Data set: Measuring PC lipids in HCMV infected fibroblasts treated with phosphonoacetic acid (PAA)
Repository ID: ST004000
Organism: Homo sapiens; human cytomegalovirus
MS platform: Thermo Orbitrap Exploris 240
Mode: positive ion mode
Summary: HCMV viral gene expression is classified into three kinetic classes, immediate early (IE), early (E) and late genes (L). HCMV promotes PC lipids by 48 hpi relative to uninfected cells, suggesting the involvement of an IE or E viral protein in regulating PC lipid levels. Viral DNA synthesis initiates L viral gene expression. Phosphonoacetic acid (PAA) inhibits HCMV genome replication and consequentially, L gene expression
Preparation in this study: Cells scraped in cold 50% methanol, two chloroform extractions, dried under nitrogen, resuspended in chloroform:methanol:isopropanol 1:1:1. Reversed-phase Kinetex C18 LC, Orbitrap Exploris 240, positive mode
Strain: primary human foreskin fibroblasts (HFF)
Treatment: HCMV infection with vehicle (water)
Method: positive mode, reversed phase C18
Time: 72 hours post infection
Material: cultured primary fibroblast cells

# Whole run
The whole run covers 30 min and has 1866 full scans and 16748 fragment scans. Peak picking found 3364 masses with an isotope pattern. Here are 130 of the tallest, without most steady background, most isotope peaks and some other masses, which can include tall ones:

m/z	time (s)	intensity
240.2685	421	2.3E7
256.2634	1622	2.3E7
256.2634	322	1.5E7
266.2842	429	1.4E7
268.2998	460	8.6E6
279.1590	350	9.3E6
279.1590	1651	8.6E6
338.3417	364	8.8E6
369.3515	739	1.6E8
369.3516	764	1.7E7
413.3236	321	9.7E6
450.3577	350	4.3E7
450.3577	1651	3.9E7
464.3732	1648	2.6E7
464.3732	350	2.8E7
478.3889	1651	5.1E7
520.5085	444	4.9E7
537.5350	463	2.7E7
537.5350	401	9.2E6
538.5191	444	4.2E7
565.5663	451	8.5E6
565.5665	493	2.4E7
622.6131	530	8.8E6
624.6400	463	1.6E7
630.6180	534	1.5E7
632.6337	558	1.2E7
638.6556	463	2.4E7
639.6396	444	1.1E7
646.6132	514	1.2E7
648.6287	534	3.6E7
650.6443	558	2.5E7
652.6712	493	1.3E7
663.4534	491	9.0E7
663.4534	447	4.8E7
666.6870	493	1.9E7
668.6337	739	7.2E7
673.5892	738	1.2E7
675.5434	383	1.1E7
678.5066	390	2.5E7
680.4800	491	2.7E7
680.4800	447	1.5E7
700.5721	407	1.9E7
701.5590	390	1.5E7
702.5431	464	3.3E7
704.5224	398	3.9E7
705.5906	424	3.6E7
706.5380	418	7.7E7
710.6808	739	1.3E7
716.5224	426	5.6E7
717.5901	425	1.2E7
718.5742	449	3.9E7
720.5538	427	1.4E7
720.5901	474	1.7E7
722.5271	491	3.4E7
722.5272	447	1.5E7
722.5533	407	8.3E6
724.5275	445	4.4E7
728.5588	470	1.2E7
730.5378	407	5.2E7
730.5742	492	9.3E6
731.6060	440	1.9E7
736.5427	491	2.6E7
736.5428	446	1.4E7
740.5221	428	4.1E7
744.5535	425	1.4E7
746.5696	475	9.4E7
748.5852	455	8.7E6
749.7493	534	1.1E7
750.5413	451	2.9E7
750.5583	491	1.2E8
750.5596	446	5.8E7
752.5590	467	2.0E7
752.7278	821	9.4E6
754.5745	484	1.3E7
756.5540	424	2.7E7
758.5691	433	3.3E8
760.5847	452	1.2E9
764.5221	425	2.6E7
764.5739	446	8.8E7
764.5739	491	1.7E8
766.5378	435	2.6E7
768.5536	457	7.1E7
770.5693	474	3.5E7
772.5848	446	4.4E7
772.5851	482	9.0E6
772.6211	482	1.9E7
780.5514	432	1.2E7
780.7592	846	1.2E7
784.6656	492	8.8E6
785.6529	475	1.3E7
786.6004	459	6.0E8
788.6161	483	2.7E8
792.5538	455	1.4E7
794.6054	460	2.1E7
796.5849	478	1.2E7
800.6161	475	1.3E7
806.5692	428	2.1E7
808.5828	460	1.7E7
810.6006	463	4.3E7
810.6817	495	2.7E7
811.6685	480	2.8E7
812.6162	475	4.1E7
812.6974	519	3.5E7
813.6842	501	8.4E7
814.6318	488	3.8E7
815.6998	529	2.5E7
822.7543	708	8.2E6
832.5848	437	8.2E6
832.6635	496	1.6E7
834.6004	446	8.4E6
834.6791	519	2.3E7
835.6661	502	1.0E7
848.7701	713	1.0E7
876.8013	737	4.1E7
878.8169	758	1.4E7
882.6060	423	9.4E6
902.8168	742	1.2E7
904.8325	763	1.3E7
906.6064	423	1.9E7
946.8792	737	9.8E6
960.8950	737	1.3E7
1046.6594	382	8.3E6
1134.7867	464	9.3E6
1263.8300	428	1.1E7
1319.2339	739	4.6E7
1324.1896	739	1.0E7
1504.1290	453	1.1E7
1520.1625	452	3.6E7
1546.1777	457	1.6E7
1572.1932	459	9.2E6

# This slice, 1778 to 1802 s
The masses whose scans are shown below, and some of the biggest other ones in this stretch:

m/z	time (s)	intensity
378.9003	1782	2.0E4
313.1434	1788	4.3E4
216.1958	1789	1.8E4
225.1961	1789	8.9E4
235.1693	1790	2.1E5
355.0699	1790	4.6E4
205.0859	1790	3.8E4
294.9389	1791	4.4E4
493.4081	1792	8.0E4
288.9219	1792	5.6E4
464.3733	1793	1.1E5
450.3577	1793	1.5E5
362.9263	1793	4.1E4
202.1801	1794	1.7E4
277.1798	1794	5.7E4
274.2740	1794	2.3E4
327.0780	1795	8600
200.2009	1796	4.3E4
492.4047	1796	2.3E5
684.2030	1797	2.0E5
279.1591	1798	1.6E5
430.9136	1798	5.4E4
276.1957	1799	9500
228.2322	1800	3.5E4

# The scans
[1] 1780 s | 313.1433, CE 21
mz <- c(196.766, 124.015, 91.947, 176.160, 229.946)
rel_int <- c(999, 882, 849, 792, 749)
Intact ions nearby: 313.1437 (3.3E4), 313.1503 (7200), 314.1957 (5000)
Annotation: Ion formula probably C19H21O4+. Much of the strong signal is not assigned to this ion.

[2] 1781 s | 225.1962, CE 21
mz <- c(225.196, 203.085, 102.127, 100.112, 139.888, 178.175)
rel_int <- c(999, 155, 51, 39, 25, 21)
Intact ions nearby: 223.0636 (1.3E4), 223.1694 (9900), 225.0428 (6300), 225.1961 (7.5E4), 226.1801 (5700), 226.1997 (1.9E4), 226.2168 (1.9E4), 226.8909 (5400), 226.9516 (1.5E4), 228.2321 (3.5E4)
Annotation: Ion formula probably C13H25N2O+.

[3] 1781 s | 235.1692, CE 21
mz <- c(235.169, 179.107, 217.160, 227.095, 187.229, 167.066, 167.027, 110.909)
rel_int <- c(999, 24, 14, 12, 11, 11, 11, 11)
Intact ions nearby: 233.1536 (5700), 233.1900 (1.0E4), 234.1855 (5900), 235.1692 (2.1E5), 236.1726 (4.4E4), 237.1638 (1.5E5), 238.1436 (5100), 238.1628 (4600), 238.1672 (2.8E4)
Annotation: Ion formula probably C15H23O2+.

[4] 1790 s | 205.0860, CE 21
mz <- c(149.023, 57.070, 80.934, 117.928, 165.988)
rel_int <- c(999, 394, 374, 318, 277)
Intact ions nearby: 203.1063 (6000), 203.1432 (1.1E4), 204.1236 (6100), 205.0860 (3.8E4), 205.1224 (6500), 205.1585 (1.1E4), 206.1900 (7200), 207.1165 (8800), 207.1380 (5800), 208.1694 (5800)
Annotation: Ion formula C12H13O3+; adduct and structure open. (p = 0.92).
Assigned peaks:
57.070 = C4H9+
149.023 = C8H5O3+

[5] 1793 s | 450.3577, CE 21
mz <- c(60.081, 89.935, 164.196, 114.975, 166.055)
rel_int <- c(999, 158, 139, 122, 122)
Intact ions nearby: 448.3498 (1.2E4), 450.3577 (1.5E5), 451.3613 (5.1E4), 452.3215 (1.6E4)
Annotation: Ion formula probably C27H48NO4+. (p = 0.71).
Assigned peaks:
60.081 = C3H10N+

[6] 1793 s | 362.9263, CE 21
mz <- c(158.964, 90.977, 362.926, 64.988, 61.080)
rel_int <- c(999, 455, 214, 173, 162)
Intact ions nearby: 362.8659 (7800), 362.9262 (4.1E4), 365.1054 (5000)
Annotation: Reads as salt cluster ion. (p = 0.65)

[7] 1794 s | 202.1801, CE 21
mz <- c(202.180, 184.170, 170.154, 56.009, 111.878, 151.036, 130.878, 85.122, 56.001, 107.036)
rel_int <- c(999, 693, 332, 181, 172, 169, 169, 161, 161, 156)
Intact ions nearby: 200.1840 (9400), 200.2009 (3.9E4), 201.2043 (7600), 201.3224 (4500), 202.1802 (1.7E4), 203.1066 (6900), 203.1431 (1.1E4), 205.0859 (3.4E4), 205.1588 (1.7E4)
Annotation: C11H24NO2+; most likely C11H23NO2 as [M+H]+. No structure assigned.

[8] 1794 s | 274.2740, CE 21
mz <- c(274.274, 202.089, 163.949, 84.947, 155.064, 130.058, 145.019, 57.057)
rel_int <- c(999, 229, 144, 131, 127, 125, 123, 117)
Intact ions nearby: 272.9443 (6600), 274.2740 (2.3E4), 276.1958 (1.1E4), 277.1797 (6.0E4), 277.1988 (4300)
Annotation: Ion formula probably C16H36NO2+.

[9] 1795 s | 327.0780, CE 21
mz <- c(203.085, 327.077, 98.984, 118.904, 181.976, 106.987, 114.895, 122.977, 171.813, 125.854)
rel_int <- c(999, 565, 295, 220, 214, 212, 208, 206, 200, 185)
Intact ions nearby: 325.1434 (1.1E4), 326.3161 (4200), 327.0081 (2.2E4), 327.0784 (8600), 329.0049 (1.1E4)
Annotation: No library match. Tentative formulas, best first: C18H16O4P+, score 0.72. If right, neutral C18H15O4P, [M+H]+. If C18H16O4P+: assigned ions: 203.085 C16H11+, 98.984 H4O4P+. The spectrum may be mixed.

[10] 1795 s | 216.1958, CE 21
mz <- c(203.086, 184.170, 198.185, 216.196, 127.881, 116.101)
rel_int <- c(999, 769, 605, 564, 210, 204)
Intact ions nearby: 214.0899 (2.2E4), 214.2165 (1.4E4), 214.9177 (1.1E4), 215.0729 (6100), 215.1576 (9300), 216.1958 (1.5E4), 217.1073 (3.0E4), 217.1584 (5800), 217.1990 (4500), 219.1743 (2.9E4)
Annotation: C12H26NO2+; most likely C12H25NO2 as [M+H]+. No structure assigned.

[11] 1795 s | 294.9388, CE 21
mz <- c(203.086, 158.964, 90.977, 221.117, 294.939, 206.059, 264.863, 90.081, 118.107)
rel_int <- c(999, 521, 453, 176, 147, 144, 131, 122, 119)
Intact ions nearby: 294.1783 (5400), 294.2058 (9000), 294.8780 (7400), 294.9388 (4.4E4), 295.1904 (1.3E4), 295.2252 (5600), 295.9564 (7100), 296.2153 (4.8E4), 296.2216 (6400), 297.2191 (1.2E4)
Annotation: Reads as salt cluster ion. (p = 0.96)

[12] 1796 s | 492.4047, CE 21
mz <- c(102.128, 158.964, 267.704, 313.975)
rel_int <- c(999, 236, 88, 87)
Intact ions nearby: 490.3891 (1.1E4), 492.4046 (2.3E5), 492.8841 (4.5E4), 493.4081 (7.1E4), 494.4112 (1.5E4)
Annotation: Ion formula probably C30H54NO4+. (p = 0.87).
Assigned peaks:
102.128 = C6H16N+

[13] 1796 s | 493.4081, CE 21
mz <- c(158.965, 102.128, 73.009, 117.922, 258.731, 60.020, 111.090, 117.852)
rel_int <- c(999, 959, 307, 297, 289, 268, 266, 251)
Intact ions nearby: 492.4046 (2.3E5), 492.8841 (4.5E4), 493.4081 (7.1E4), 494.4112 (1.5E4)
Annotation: Ion formula probably C30H54NO4+. What was isolated is the M+1 isotope of that ion.

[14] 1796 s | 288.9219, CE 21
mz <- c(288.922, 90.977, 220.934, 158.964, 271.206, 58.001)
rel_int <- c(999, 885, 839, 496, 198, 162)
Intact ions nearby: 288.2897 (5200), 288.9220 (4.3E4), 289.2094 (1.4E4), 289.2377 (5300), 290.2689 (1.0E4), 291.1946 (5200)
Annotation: Reads as inorganic or metal-containing ion. This scan alone may not settle the call. (p = 0.78)

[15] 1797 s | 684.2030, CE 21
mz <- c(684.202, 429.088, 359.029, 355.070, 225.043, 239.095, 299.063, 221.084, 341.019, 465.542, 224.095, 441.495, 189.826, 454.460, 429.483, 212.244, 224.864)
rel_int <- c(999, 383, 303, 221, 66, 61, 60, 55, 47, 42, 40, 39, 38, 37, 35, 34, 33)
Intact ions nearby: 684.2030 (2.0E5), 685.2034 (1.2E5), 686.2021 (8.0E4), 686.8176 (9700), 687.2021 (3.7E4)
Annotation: Reads as siloxane background ion. (p = 0.95)

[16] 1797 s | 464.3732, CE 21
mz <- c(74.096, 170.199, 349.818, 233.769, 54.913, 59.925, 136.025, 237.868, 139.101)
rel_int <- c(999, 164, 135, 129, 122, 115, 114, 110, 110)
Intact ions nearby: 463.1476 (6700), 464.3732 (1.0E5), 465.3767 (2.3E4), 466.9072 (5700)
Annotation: Ion formula probably C28H50NO4+. (p = 0.51).
Assigned peaks:
74.096 = C4H12N+

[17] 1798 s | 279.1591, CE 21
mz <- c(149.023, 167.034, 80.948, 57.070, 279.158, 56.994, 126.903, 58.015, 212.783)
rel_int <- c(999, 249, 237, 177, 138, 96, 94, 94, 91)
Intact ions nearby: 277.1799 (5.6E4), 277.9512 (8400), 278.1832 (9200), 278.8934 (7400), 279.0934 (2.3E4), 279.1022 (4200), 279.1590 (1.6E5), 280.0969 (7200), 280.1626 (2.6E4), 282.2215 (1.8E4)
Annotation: Tentatively MEHP, CCCCC(CC)COC(=O)c1ccccc1C(=O)O (C16H22O4, [M+H]+). (p = 0.64). Class: Benzene and substituted derivatives.
Assigned peaks:
57.070 = C4H9+
149.023 = C8H5O3+
167.034 = C8H7O4+
279.158 = C16H23O4+ (precursor)
Structure candidates for C16H22O4 [M+H]+, most likely first:
0.64 MEHP, CCCCC(CC)COC(=O)c1ccccc1C(=O)O
0.04 Octyl hydrogen phthalate, CCCCCCCCOC(=O)c1ccccc1C(=O)O
0.32 not listed

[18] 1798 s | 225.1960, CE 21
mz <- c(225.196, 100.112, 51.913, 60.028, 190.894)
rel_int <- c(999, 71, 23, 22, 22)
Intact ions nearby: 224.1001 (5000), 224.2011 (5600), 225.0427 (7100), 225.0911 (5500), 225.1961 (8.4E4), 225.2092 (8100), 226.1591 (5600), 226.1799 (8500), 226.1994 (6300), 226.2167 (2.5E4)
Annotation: Ion formula probably C13H25N2O+. (p = 0.54).
Assigned peaks:
100.112 = C6H14N+
225.196 = C13H25N2O+ (precursor)
Structure candidates for C13H24N2O [M+H]+, most likely first:
0.36 Dicyclohexylurea, O=C(NC1CCCCC1)NC1CCCCC1
0.64 not listed

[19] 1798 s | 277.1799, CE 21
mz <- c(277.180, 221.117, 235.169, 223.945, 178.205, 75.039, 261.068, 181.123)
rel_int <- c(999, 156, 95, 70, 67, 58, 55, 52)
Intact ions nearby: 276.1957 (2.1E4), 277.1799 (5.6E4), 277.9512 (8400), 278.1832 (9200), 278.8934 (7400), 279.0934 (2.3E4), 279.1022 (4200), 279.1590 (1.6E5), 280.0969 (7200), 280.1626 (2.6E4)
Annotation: Ion formula probably C17H25O3+. (p = 0.83).
Assigned peaks:
181.123 = C11H17O2+
221.117 = C13H17O3+
235.169 = C15H23O2+
277.180 = C17H25O3+ (precursor)

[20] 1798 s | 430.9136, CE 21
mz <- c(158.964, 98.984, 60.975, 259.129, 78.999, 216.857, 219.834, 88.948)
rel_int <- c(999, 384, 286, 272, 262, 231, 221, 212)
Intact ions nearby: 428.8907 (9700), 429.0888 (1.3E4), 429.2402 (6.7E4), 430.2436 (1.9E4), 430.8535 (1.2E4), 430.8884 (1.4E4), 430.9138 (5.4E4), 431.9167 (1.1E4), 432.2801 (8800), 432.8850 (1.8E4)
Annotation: Reads as salt cluster ion. (p = 0.65)

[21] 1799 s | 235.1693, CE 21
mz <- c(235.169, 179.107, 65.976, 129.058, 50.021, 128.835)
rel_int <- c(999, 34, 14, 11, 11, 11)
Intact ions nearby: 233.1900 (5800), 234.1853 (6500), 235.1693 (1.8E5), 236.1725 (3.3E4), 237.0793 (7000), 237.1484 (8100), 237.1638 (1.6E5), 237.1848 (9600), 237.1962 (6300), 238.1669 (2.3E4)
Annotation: Ion formula probably C15H23O2+.

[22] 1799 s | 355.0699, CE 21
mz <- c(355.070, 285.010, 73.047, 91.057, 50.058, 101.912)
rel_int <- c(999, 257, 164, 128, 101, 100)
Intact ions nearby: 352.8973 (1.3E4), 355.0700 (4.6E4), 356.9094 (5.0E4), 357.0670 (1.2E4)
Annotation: Reads as siloxane background ion. This scan alone may not settle the call. (p = 0.93)

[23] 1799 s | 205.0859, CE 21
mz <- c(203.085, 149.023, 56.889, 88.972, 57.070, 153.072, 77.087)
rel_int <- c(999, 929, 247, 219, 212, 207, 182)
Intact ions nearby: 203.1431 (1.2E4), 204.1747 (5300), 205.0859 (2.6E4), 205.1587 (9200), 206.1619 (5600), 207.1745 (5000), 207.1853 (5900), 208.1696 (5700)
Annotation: Ion formula probably C12H13O3+.

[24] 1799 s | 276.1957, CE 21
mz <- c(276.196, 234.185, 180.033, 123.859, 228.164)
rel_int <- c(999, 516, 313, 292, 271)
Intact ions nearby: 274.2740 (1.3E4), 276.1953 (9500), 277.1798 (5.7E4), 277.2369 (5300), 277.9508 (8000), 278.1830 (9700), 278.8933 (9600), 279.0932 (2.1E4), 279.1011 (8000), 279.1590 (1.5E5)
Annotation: Ion formula probably C17H26NO2+.

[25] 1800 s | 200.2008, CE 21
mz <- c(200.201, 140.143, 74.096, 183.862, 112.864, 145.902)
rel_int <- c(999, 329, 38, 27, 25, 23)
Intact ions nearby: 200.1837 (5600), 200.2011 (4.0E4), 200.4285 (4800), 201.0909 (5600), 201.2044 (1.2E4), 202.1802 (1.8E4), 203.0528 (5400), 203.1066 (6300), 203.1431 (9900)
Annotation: C12H26NO+; most likely C12H25NO as [M+H]+. No structure assigned. (p = 0.71).
Assigned peaks:
74.096 = C4H12N+
140.143 = C9H18N+
200.201 = C12H26NO+ (precursor)

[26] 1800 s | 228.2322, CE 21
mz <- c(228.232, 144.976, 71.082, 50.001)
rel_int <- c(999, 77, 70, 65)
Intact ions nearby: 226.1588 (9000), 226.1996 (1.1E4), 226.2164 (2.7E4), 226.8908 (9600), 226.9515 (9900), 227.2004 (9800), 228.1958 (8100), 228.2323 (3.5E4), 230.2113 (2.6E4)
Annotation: Ion formula probably C14H30NO+.

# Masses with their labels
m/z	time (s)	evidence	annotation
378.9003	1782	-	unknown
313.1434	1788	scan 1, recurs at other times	tentatively C19H21O4+ (the spectrum may be mixed) (perhaps background, or a peak's tail)
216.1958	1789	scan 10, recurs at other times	probably C12H25NO2 [M+H]+ (perhaps background, or a peak's tail)
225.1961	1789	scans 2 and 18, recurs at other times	tentatively C13H25N2O+ (perhaps background, or a peak's tail)
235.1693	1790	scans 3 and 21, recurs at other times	tentatively C15H23O2+ (perhaps background, or a peak's tail)
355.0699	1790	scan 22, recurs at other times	probably a siloxane background ion (perhaps background, or a peak's tail)
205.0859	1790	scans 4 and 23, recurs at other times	C12H13O3+ (perhaps background, or a peak's tail)
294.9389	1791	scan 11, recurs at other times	probably a salt cluster ion (perhaps background, or a peak's tail)
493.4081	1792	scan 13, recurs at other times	perhaps an isotope peak of C30H54NO4+ (perhaps background, or a peak's tail)
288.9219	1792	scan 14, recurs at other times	probably an inorganic or metal-containing ion (perhaps background, or a peak's tail)
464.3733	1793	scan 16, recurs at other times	tentatively C28H50NO4+ (perhaps background, or a peak's tail)
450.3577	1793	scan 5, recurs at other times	tentatively C27H48NO4+ (perhaps background, or a peak's tail)
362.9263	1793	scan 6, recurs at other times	probably a salt cluster ion (perhaps background, or a peak's tail)
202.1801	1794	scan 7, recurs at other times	probably C11H23NO2 [M+H]+ (perhaps background, or a peak's tail)
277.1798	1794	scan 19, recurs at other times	tentatively C17H25O3+ (perhaps background, or a peak's tail)
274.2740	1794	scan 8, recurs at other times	tentatively C16H36NO2+ (perhaps background, or a peak's tail)
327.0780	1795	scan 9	unknown
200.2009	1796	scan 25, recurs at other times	probably C12H25NO [M+H]+ (perhaps background, or a peak's tail)
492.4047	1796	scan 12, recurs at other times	tentatively C30H54NO4+ (perhaps background, or a peak's tail)
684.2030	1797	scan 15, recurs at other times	probably a siloxane background ion (perhaps background, or a peak's tail)
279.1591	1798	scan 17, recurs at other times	tentatively MEHP, C16H22O4 [M+H]+, usually a lab contaminant (perhaps background, or a peak's tail)
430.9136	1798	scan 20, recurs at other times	probably a salt cluster ion (perhaps background, or a peak's tail)
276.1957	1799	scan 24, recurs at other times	tentatively C17H26NO2+ (perhaps background, or a peak's tail)
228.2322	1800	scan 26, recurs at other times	tentatively C14H30NO+ (perhaps background, or a peak's tail)